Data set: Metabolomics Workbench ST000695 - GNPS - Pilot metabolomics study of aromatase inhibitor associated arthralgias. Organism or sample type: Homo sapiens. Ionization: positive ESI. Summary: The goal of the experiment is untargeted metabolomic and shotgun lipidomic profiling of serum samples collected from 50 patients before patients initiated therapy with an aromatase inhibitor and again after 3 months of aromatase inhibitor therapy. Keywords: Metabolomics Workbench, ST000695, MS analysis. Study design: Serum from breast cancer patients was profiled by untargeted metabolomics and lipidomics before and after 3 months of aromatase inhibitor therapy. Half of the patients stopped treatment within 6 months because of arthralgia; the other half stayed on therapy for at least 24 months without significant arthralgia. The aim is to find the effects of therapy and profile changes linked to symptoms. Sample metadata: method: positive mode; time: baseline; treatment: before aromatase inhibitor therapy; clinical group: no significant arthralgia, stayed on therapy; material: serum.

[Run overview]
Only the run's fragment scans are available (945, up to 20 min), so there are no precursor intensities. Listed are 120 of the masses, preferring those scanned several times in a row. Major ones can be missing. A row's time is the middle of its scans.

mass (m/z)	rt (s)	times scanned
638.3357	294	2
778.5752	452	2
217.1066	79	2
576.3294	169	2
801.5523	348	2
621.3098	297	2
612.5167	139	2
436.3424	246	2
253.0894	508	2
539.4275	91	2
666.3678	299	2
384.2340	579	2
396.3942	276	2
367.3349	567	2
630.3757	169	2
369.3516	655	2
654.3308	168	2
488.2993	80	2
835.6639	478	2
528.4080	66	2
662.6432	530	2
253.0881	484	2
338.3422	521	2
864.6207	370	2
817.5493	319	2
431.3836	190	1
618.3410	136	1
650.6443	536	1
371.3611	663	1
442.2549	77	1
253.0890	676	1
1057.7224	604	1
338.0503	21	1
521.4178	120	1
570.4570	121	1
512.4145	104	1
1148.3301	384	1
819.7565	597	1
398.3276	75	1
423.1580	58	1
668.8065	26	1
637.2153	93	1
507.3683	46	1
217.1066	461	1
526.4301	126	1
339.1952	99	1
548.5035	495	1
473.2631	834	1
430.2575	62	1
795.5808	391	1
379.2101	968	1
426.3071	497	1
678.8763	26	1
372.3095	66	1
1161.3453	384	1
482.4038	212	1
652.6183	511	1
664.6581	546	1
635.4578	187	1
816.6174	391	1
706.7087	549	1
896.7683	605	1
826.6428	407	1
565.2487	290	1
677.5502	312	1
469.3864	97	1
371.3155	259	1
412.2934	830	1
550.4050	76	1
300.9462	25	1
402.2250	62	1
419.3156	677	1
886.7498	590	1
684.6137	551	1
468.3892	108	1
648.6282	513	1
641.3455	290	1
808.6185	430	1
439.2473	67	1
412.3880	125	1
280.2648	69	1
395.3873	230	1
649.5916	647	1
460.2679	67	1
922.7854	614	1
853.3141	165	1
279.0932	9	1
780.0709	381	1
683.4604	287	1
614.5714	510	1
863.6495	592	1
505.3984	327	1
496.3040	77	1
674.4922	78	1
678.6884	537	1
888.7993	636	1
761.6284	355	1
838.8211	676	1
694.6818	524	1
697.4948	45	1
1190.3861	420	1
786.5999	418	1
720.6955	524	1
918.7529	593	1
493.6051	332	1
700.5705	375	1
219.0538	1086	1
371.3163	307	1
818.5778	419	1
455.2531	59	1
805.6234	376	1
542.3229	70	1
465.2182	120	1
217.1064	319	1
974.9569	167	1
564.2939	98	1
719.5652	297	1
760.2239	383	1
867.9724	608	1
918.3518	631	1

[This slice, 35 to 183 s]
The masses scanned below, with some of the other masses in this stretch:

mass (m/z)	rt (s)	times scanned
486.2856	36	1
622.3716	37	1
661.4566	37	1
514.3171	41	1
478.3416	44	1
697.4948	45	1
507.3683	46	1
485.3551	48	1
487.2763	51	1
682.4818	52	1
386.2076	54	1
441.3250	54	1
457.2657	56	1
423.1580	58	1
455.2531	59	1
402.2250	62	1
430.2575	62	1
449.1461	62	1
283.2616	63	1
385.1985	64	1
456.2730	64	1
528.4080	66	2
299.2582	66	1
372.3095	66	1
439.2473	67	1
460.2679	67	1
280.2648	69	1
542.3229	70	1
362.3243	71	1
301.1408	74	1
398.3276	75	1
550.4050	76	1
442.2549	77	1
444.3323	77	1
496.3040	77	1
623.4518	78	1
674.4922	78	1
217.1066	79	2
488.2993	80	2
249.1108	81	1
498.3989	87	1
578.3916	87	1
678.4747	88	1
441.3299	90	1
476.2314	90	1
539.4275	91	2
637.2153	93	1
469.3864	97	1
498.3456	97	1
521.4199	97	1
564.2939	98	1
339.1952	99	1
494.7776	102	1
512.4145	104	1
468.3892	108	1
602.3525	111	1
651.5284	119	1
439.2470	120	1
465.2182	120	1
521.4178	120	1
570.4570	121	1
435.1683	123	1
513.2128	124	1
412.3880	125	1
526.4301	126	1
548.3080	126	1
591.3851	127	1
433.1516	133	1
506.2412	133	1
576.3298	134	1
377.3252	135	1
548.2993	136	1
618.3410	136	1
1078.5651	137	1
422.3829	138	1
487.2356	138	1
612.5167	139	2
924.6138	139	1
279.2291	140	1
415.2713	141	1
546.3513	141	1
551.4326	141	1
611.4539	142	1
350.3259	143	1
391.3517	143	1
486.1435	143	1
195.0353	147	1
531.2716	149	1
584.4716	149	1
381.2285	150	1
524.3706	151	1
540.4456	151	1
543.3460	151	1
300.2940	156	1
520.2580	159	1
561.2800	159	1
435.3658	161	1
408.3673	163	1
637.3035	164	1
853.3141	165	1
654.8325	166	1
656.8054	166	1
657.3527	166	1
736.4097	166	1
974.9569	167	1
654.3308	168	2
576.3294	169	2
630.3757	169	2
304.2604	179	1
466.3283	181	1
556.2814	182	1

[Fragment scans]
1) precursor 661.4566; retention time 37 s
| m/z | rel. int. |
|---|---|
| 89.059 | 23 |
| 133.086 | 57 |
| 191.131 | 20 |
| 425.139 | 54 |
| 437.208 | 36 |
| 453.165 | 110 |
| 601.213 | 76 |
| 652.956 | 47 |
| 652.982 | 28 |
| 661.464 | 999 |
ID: Small ions: 89.059 C4H9O2+. Possible markers: 89.059 (polyethylene glycol unit). Formula: undetermined. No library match.

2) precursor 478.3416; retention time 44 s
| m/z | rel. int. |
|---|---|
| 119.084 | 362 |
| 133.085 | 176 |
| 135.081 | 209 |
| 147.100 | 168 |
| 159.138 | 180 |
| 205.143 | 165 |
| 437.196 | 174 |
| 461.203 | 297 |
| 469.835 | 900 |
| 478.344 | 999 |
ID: Small ions: 135.081 C9H11O+. Formula: undetermined. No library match.

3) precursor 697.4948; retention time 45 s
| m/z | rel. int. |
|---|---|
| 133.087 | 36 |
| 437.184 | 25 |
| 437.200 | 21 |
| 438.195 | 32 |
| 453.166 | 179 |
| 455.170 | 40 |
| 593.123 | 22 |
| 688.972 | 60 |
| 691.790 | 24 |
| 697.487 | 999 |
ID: Small ions: 133.087 C6H13O3+. Possible markers: 133.087 (polyethylene glycol unit). Formula: undetermined. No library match.

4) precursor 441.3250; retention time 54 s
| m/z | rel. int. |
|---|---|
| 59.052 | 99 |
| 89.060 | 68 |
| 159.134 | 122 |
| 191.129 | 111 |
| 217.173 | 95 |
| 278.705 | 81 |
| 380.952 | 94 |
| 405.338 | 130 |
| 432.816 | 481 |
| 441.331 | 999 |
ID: Small ions: 89.060 C4H9O2+. Formula: undetermined. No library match.

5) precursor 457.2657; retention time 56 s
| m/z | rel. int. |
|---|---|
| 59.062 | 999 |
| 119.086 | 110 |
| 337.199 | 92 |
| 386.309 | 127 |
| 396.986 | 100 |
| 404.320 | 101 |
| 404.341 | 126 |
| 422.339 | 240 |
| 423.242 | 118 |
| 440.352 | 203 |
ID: Small ions: 119.086 C9H11+. Formula: undetermined. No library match.

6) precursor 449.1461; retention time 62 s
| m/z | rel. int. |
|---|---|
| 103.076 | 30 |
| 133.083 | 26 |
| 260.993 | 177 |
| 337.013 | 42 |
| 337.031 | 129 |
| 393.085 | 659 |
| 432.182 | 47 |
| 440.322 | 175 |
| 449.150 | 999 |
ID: Tentative composition C19H31O8P2+. This scan alone may not settle the call. (p = 0.55).
Peak assignments:
- 103.076: C5H11O2+
- 260.993: C5H11O8P2+ (loss of C14H20)
- 393.085: C15H23O8P2+ (loss of C4H8)
- 449.150: C19H31O8P2+ (precursor)
Ranked candidates for C19H30O8P2 [M+H]+:
- CC(C)(C)c1ccc(OP2(=O)OCC3(COP(=O)(O)OC3)CO2)c(C(C)(C)C)c1: 0.28
- something else: 0.72

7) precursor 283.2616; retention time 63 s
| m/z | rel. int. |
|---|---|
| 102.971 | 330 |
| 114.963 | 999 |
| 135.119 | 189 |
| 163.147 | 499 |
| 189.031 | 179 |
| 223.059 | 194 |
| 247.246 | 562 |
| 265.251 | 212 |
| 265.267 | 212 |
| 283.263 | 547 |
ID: Tentative composition C18H35O2+. Much of the strong signal is not assigned to this ion.

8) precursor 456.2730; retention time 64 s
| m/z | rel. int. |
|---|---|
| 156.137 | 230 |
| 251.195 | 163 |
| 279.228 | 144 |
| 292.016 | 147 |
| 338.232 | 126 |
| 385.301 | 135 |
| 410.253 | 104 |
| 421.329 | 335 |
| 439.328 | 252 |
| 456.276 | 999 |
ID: Formula: undetermined. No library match.

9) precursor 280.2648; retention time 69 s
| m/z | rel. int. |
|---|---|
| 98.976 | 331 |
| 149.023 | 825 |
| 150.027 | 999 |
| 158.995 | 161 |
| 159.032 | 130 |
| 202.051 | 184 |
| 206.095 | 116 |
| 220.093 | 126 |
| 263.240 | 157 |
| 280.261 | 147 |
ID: Tentative composition C18H34NO+. This scan alone may not settle the call. Much of the strong signal is not assigned to this ion.

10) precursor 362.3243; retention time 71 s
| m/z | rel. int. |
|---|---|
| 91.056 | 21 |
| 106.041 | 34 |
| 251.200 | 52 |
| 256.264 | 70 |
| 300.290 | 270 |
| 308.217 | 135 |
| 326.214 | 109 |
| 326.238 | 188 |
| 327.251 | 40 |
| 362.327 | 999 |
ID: Tentative composition C20H44NO4+. This scan alone may not settle the call.

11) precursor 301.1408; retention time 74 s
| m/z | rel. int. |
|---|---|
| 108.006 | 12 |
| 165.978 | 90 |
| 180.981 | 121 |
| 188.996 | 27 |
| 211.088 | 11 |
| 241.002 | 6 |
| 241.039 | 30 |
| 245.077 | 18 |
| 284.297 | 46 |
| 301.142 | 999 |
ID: Tentative composition C16H22NaO4+.

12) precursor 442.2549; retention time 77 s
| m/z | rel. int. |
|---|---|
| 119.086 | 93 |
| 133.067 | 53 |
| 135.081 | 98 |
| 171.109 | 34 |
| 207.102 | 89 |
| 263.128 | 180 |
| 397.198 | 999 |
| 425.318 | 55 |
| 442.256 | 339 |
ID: Mass differences fit C2H7N to 397.198. Small ions: 135.081 C9H11O+, 119.086 C9H11+. Formula: undetermined. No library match.

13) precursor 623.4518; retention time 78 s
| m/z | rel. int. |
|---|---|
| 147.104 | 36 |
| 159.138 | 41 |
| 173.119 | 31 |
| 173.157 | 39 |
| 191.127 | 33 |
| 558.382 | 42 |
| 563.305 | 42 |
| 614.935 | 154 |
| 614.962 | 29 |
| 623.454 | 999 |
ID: Formula: undetermined. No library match.

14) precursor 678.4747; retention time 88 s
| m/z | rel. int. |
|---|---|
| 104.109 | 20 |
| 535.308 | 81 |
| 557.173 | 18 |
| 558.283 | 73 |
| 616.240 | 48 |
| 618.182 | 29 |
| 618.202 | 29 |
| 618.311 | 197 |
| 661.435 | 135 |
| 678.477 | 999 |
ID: Tentative composition C35H68NO11+. This scan alone may not settle the call.

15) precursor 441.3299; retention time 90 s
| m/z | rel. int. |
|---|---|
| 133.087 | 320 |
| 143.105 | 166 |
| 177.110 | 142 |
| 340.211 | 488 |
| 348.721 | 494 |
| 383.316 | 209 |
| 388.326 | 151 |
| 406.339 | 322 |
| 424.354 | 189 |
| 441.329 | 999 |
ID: Small ions: 133.087 C6H13O3+. Possible markers: 133.087 (polyethylene glycol unit). Formula: undetermined. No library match.

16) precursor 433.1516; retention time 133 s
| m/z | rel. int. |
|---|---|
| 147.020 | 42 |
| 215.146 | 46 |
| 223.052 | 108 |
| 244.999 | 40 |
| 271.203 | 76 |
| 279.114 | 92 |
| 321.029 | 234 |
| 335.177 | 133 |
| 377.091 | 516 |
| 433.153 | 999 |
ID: Mass differences fit C4H8 to 377.091, H3PO4 to 335.177. Formula: undetermined. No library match.

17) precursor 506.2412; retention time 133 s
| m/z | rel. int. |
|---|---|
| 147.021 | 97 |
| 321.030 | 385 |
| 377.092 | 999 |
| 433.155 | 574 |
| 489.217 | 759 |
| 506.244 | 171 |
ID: C23H42NO7P2+; most likely C23H38O7P2 as [M+NH4]+. No structure assigned. (p = 0.81).
Peak assignments:
- 147.021: C5H8O3P+
- 321.030: C11H15O7P2+ (loss of C12H27N)
- 377.092: C15H23O7P2+ (loss of C8H19N)
- 433.155: C19H31O7P2+ (loss of C4H11N)
- 489.217: C23H39O7P2+ (loss of NH3)
- 506.244: C23H42NO7P2+ (precursor)
Ranked candidates for C23H38O7P2 [M+NH4]+:
- CC(C)(C)c1cc(C(C)(C)C)c(OP2OCC3(CO2)COP(=O)(O)OC3)c(C(C)(C)C)c1 (in silico): 0.18
- something else: 0.82

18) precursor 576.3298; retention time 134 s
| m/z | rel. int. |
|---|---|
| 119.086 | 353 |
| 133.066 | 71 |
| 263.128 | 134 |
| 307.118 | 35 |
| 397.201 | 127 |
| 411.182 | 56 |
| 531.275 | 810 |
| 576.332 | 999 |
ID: Mass differences fit C2H7N to 531.275. Small ions: 119.086 C9H11+. Ranked ion formulas (unconfirmed): C35H46NO6+ 0.25. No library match.

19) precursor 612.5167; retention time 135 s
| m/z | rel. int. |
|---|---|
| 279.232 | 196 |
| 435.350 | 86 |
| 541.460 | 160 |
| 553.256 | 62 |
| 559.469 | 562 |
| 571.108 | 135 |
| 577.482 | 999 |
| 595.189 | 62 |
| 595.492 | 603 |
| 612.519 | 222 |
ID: C36H70NO6+; most likely C36H66O6 as [M+NH4]+. No structure assigned. (p = 0.84).
Peak assignments:
- 279.232: C18H31O2+
- 541.460: C36H61O3+
- 577.482: C36H65O5+ (loss of H2O + NH3)
- 595.492: C36H67O6+ (loss of NH3)
- 612.519: C36H70NO6+ (precursor)

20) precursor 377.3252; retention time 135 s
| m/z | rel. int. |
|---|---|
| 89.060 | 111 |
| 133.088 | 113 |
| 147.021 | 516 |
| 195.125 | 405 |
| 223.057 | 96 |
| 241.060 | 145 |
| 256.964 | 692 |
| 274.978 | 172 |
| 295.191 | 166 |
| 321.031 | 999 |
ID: Tentative composition C21H45O5+.

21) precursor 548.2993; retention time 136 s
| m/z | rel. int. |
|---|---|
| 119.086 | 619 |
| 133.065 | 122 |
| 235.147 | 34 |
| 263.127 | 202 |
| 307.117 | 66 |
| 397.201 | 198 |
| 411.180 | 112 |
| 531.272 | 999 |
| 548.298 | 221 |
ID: C33H42NO6+; most likely C33H38O6 as [M+NH4]+. No structure assigned. (p = 0.90).
Peak assignments:
- 119.086: C9H11+
- 133.065: C9H9O+
- 263.127: C15H19O4+
- 307.117: C16H19O6+
- 397.201: C24H29O5+ (loss of C9H13NO)
- 411.180: C24H27O6+ (loss of C9H15N)
- 531.272: C33H39O6+ (loss of NH3)
- 548.298: C33H42NO6+ (precursor)

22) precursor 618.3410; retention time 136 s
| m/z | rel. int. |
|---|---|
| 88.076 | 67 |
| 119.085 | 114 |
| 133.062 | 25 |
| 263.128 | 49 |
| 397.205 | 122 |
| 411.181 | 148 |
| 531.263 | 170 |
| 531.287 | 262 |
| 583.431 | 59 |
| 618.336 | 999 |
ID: Small ions: 119.085 C9H11+, 88.076 C4H10NO+. Formula: undetermined. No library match.

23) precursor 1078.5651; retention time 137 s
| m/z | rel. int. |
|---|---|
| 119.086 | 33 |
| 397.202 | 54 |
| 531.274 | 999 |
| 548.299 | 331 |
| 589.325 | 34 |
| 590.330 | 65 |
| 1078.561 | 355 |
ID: Appears at about the same time as scan 21, and the two masses fit one molecule, C33H38O6, as [M+NH4]+ there and [2M+NH4]+ here. That would make the ion C66H80NO12+.

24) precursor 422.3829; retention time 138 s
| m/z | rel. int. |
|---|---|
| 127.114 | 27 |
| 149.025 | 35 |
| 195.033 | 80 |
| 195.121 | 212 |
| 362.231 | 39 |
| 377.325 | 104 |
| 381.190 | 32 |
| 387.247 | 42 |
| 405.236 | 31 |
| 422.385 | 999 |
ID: Tentative composition C23H52NO5+. This scan alone may not settle the call.

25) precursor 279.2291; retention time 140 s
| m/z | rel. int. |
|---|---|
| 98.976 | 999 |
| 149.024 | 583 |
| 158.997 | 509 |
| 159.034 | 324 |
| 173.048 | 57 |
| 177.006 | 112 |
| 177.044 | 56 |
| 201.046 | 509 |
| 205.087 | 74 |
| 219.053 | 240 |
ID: Tentative composition C16H32NaO2+. This ion alone may not settle the call. Much of the strong signal is not assigned to this ion.

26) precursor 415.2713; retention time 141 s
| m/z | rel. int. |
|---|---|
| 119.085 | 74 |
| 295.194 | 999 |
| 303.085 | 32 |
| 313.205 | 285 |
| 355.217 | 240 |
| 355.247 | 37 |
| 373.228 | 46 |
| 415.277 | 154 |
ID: Small ions: 119.085 C9H11+. Ranked ion formulas (unconfirmed): C21H40N2O4P+ 0.08. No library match.

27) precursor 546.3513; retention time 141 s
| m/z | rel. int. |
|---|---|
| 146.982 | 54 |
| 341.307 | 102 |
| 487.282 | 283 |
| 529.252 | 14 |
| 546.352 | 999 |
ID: Likely the lipid LPC 18:0 (C26H54NO7P, [M+Na]+). (p = 0.74).
Peak assignments:
- 146.982: C2H5NaO4P+
- 341.307: C21H41O3+
- 487.282: C23H45NaO7P+ (loss of C3H9N)
- 546.352: C26H54NNaO7P+ (precursor)

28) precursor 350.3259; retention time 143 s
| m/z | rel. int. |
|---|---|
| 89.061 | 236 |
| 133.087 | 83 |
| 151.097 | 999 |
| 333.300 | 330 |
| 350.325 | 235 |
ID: [M+NH4]+ of C19H40O4; a weak lead is 2-[2-(2-tridecoxyethoxy)ethoxy]ethanol, CCCCCCCCCCCCCOCCOCCOCCO or something close to it. (p = 0.51). Likely class: Organooxygen compounds.
Peak assignments:
- 151.097: C6H15O4+ (loss of C13H29N)
- 333.300: C19H41O4+ (loss of NH3)
- 350.325: C19H44NO4+ (precursor)

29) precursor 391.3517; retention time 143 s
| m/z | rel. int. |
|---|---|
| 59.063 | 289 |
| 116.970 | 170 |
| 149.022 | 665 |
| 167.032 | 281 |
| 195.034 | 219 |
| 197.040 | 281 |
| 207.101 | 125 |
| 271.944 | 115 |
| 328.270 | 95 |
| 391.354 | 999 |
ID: Tentative composition C21H47N2O4+. This ion alone may not settle the call.

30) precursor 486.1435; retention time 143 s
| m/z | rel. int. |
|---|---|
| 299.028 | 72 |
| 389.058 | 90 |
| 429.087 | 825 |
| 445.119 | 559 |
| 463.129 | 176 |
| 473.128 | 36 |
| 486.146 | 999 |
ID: Likely siloxane background ion. (p = 0.95)

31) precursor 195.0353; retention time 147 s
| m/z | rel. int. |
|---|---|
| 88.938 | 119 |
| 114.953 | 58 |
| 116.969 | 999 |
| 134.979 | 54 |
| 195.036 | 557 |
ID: Likely inorganic or metal-containing ion. (p = 0.80)

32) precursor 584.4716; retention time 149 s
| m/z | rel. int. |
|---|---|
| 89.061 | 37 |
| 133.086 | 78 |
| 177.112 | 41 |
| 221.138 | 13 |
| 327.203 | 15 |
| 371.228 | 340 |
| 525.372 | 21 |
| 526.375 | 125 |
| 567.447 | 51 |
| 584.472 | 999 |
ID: [M+NH4]+ of C30H62O9; a weak lead is CCCCCCCCCCCCCCOCCOCCOCCOCCOCCOCCOCCOCCO or something close to it. (p = 0.51). Likely class: Organooxygen compounds.
Peak assignments:
- 89.061: C4H9O2+
- 133.086: C6H13O3+
- 177.112: C8H17O4+
- 327.203: C14H31O8+
- 371.228: C16H35O9+
- 567.447: C30H63O9+ (loss of NH3)
- 584.472: C30H66NO9+ (precursor)
Ranked candidates for C30H62O9 [M+NH4]+:
- CCCCCCCCCCCCCCOCCOCCOCCOCCOCCOCCOCCOCCO: 0.39
- CCCCCCCCCCCCC(C)OCCOCCOCCOCCOCCOCCOCCOCCO (in silico): 0.05
- something else: 0.56

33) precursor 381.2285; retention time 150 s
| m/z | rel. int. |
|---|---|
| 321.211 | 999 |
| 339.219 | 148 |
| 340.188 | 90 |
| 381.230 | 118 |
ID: Mass differences fit C2H2O to 339.219. Ranked ion formulas (unconfirmed): C22H29N4O2+ 0.27. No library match.

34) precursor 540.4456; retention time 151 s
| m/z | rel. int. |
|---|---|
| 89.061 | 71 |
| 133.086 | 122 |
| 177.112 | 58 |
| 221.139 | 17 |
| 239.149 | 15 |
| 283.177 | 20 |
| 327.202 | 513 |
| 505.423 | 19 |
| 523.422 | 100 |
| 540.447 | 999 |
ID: C28H62NO8+; most likely C28H58O8 as [M+NH4]+. No structure assigned. (p = 0.87).
Peak assignments:
- 327.202: C14H31O8+
- 523.422: C28H59O8+ (loss of NH3)
- 540.447: C28H62NO8+ (precursor)
Ranked candidates for C28H58O8 [M+NH4]+:
- CCCCCCCCCCCCCCOCCOCCOCCOCCOCCOCCOCCO: 0.26
- CCCCCCCCCCCCC(C)OCCOCCOCCOCCOCCOCCOCCO (in silico): 0.06
- something else: 0.68

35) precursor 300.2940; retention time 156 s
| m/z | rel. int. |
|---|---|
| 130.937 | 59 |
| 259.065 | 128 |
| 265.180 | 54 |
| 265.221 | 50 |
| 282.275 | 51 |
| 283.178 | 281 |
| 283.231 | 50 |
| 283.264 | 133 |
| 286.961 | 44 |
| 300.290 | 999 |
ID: Formula: undetermined. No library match.

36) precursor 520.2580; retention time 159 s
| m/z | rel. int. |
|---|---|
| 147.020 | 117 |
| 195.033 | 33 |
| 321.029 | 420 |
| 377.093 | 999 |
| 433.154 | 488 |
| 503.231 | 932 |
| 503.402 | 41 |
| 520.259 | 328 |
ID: Formula: undetermined. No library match.

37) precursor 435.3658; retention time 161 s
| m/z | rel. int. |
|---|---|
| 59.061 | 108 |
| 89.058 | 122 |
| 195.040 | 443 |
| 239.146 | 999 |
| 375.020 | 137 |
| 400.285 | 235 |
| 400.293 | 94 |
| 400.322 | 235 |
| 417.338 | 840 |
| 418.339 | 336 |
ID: Tentative composition C24H51O6+. This scan alone may not settle the call.

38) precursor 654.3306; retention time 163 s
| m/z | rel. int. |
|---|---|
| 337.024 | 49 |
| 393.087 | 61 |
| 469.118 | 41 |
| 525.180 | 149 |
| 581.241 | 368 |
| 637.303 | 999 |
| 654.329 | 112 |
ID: [M+NH4]+ of C33H50O8P2; best candidate, uncertain: CC(C)(C)c1ccc(OP2(=O)OCC3(CO2)COP(=O)(Oc2ccc(C(C)(C)C)cc2C(C)(C)C)OC3)c(C(C)(C)C)c1. (p = 0.63).
Peak assignments:
- 337.024: C11H15O8P2+
- 393.087: C15H23O8P2+
- 469.118: C21H27O8P2+ (loss of C12H27N)
- 525.180: C25H35O8P2+ (loss of C8H19N)
- 581.241: C29H43O8P2+ (loss of C4H11N)
- 637.303: C33H51O8P2+ (loss of NH3)
- 654.329: C33H54NO8P2+ (precursor)
Ranked candidates for C33H50O8P2 [M+NH4]+:
- CC(C)(C)c1ccc(OP2(=O)OCC3(CO2)COP(=O)(Oc2ccc(C(C)(C)C)cc2C(C)(C)C)OC3)c(C(C)(C)C)c1: 0.63
- something else: 0.37

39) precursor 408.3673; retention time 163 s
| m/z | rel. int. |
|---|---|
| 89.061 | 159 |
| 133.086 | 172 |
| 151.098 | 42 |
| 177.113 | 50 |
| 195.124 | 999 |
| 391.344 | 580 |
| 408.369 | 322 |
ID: [M+NH4]+ of C22H46O5; a weak lead is 2-[2-[2-(2-tetradecoxyethoxy)ethoxy]ethoxy]ethanol, CCCCCCCCCCCCCCOCCOCCOCCOCCO or something close to it. (p = 0.51).
Peak assignments:
- 195.124: C8H19O5+
- 391.344: C22H47O5+ (loss of NH3)
- 408.369: C22H50NO5+ (precursor)

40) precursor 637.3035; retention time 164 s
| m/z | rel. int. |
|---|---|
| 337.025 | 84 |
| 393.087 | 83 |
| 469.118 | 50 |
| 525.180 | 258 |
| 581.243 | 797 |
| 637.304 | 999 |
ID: Appears at about the same time as scan 38, and together they fit one molecule, C33H50O8P2, as [M+NH4]+ there and [M+H]+ here. The ion is then C33H51O8P2+.
Peak assignments:
- 393.087: C15H23O8P2+
- 469.118: C21H27O8P2+ (loss of C12H24)
- 525.180: C25H35O8P2+ (loss of C8H16)
- 581.243: C29H43O8P2+ (loss of C4H8)
- 637.304: C33H51O8P2+ (precursor)

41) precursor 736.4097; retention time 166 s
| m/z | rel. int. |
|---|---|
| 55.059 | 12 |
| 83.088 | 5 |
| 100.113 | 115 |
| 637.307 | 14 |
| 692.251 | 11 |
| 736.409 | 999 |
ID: Small ions: 100.113 C6H14N+. Ranked ion formulas (unconfirmed): C35H62NO15+ 0.10. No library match.

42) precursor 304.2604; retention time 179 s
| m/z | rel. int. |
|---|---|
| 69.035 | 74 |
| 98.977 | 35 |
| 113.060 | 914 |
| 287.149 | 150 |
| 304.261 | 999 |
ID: Composition C18H35NNaO+; not identified further. This ion alone may not settle the call.

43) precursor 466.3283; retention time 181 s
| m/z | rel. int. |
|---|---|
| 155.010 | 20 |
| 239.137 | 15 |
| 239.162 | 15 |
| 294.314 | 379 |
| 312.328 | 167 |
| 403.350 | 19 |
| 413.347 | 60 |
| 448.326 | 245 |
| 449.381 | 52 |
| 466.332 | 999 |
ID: Composition C23H49NO6P+; not identified further. This scan alone may not settle the call.

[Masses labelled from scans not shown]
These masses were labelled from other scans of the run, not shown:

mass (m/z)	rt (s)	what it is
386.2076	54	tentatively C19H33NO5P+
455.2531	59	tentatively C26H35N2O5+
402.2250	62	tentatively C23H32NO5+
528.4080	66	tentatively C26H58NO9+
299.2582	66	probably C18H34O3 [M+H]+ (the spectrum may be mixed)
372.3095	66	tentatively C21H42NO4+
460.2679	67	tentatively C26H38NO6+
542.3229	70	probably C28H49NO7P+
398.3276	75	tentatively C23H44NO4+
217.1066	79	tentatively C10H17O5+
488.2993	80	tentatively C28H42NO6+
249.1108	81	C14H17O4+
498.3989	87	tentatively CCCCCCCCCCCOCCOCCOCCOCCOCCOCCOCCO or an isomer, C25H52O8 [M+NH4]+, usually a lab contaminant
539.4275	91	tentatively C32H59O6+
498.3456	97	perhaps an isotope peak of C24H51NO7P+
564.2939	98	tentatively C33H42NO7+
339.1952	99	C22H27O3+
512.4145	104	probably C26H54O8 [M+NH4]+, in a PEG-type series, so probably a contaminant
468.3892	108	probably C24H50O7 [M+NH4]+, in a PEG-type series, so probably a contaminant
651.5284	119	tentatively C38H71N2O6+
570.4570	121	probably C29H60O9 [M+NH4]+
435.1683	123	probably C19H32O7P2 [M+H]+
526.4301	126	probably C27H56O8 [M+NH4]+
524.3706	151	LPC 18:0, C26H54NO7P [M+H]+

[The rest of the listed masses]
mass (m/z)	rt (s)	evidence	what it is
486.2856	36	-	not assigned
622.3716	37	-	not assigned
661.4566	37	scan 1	not assigned
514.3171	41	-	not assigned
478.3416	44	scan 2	not assigned
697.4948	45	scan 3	not assigned
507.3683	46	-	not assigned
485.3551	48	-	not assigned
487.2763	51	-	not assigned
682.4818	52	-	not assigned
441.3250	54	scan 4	not assigned
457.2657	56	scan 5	not assigned
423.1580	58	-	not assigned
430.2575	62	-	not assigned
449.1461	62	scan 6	tentatively C19H31O8P2+
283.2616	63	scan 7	tentatively C18H35O2+ (the spectrum may be mixed)
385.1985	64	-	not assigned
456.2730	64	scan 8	not assigned
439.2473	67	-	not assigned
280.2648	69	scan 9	tentatively C18H34NO+ (the spectrum may be mixed)
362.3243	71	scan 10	tentatively C20H44NO4+
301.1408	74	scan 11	tentatively C16H22NaO4+
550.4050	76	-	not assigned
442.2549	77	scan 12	not assigned
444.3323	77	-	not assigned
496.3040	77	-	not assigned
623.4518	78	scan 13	not assigned
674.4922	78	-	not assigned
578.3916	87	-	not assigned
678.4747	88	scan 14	tentatively C35H68NO11+
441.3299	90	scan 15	not assigned
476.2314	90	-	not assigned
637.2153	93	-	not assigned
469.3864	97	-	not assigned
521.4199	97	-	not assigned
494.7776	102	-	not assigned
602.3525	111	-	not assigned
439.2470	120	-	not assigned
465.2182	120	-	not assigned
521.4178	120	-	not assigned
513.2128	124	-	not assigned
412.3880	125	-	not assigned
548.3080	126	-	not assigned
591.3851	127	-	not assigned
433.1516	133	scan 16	not assigned
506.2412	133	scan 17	probably C23H38O7P2 [M+NH4]+
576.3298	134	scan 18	not assigned
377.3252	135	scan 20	tentatively C21H45O5+
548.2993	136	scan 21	probably C33H38O6 [M+NH4]+
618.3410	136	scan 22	not assigned
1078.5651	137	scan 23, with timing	probably [2M+NH4]+ of the molecule that gives 548.2993 (C33H38O6)
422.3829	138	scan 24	tentatively C23H52NO5+
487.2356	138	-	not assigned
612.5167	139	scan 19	probably C36H66O6 [M+NH4]+
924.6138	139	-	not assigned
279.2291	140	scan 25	tentatively C16H32NaO2+ (the spectrum may be mixed)
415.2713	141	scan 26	not assigned
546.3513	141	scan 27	likely LPC 18:0, C26H54NO7P [M+Na]+
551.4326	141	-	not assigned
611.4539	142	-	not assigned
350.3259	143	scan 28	tentatively 2-[2-(2-tridecoxyethoxy)ethoxy]ethanol or an isomer, C19H40O4 [M+NH4]+, usually a lab contaminant
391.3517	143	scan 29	tentatively C21H47N2O4+
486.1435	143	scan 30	probably a siloxane background ion
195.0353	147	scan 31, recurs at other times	probably an inorganic or metal-containing ion (perhaps background, or a peak's tail)
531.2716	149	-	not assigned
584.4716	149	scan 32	tentatively CCCCCCCCCCCCCCOCCOCCOCCOCCOCCOCCOCCOCCO or an isomer, C30H62O9 [M+NH4]+, usually a lab contaminant
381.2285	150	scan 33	not assigned
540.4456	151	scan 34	probably C28H58O8 [M+NH4]+, in a PEG-type series, so probably a contaminant
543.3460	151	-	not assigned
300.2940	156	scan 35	not assigned
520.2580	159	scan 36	not assigned
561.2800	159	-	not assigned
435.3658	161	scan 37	tentatively C24H51O6+
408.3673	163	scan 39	tentatively 2-[2-[2-(2-tetradecoxyethoxy)ethoxy]ethoxy]ethanol or an isomer, C22H46O5 [M+NH4]+, usually a lab contaminant
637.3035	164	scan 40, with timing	probably [M+H]+ of the molecule that gives 654.3308 (C33H50O8P2), usually a lab contaminant
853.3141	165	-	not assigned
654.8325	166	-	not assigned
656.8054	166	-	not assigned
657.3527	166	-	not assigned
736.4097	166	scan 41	not assigned
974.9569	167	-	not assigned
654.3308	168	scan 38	tentatively CC(C)(C)c1ccc(OP2(=O)OCC3(CO2)COP(=O)(Oc2ccc(C(C)(C)C)cc2C(C)(C)C)OC3)c(C(C)(C)C)c1, C33H50O8P2 [M+NH4]+, usually a lab contaminant
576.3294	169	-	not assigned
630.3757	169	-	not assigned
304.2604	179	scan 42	probably C18H35NNaO+
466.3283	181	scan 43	probably C23H49NO6P+
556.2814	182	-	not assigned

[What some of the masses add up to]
- At 136 s, 2 masses probably come from one molecule, C33H38O6: 548.2993 [M+NH4]+ and 1078.5651 [2M+NH4]+.
- At 168 s, 2 masses probably come from one molecule, tentatively CC(C)(C)c1ccc(OP2(=O)OCC3(CO2)COP(=O)(Oc2ccc(C(C)(C)C)cc2C(C)(C)C)OC3)c(C(C)(C)C)c1 (C33H50O8P2), usually a lab contaminant: 654.3308 [M+NH4]+ and 637.3035 [M+H]+.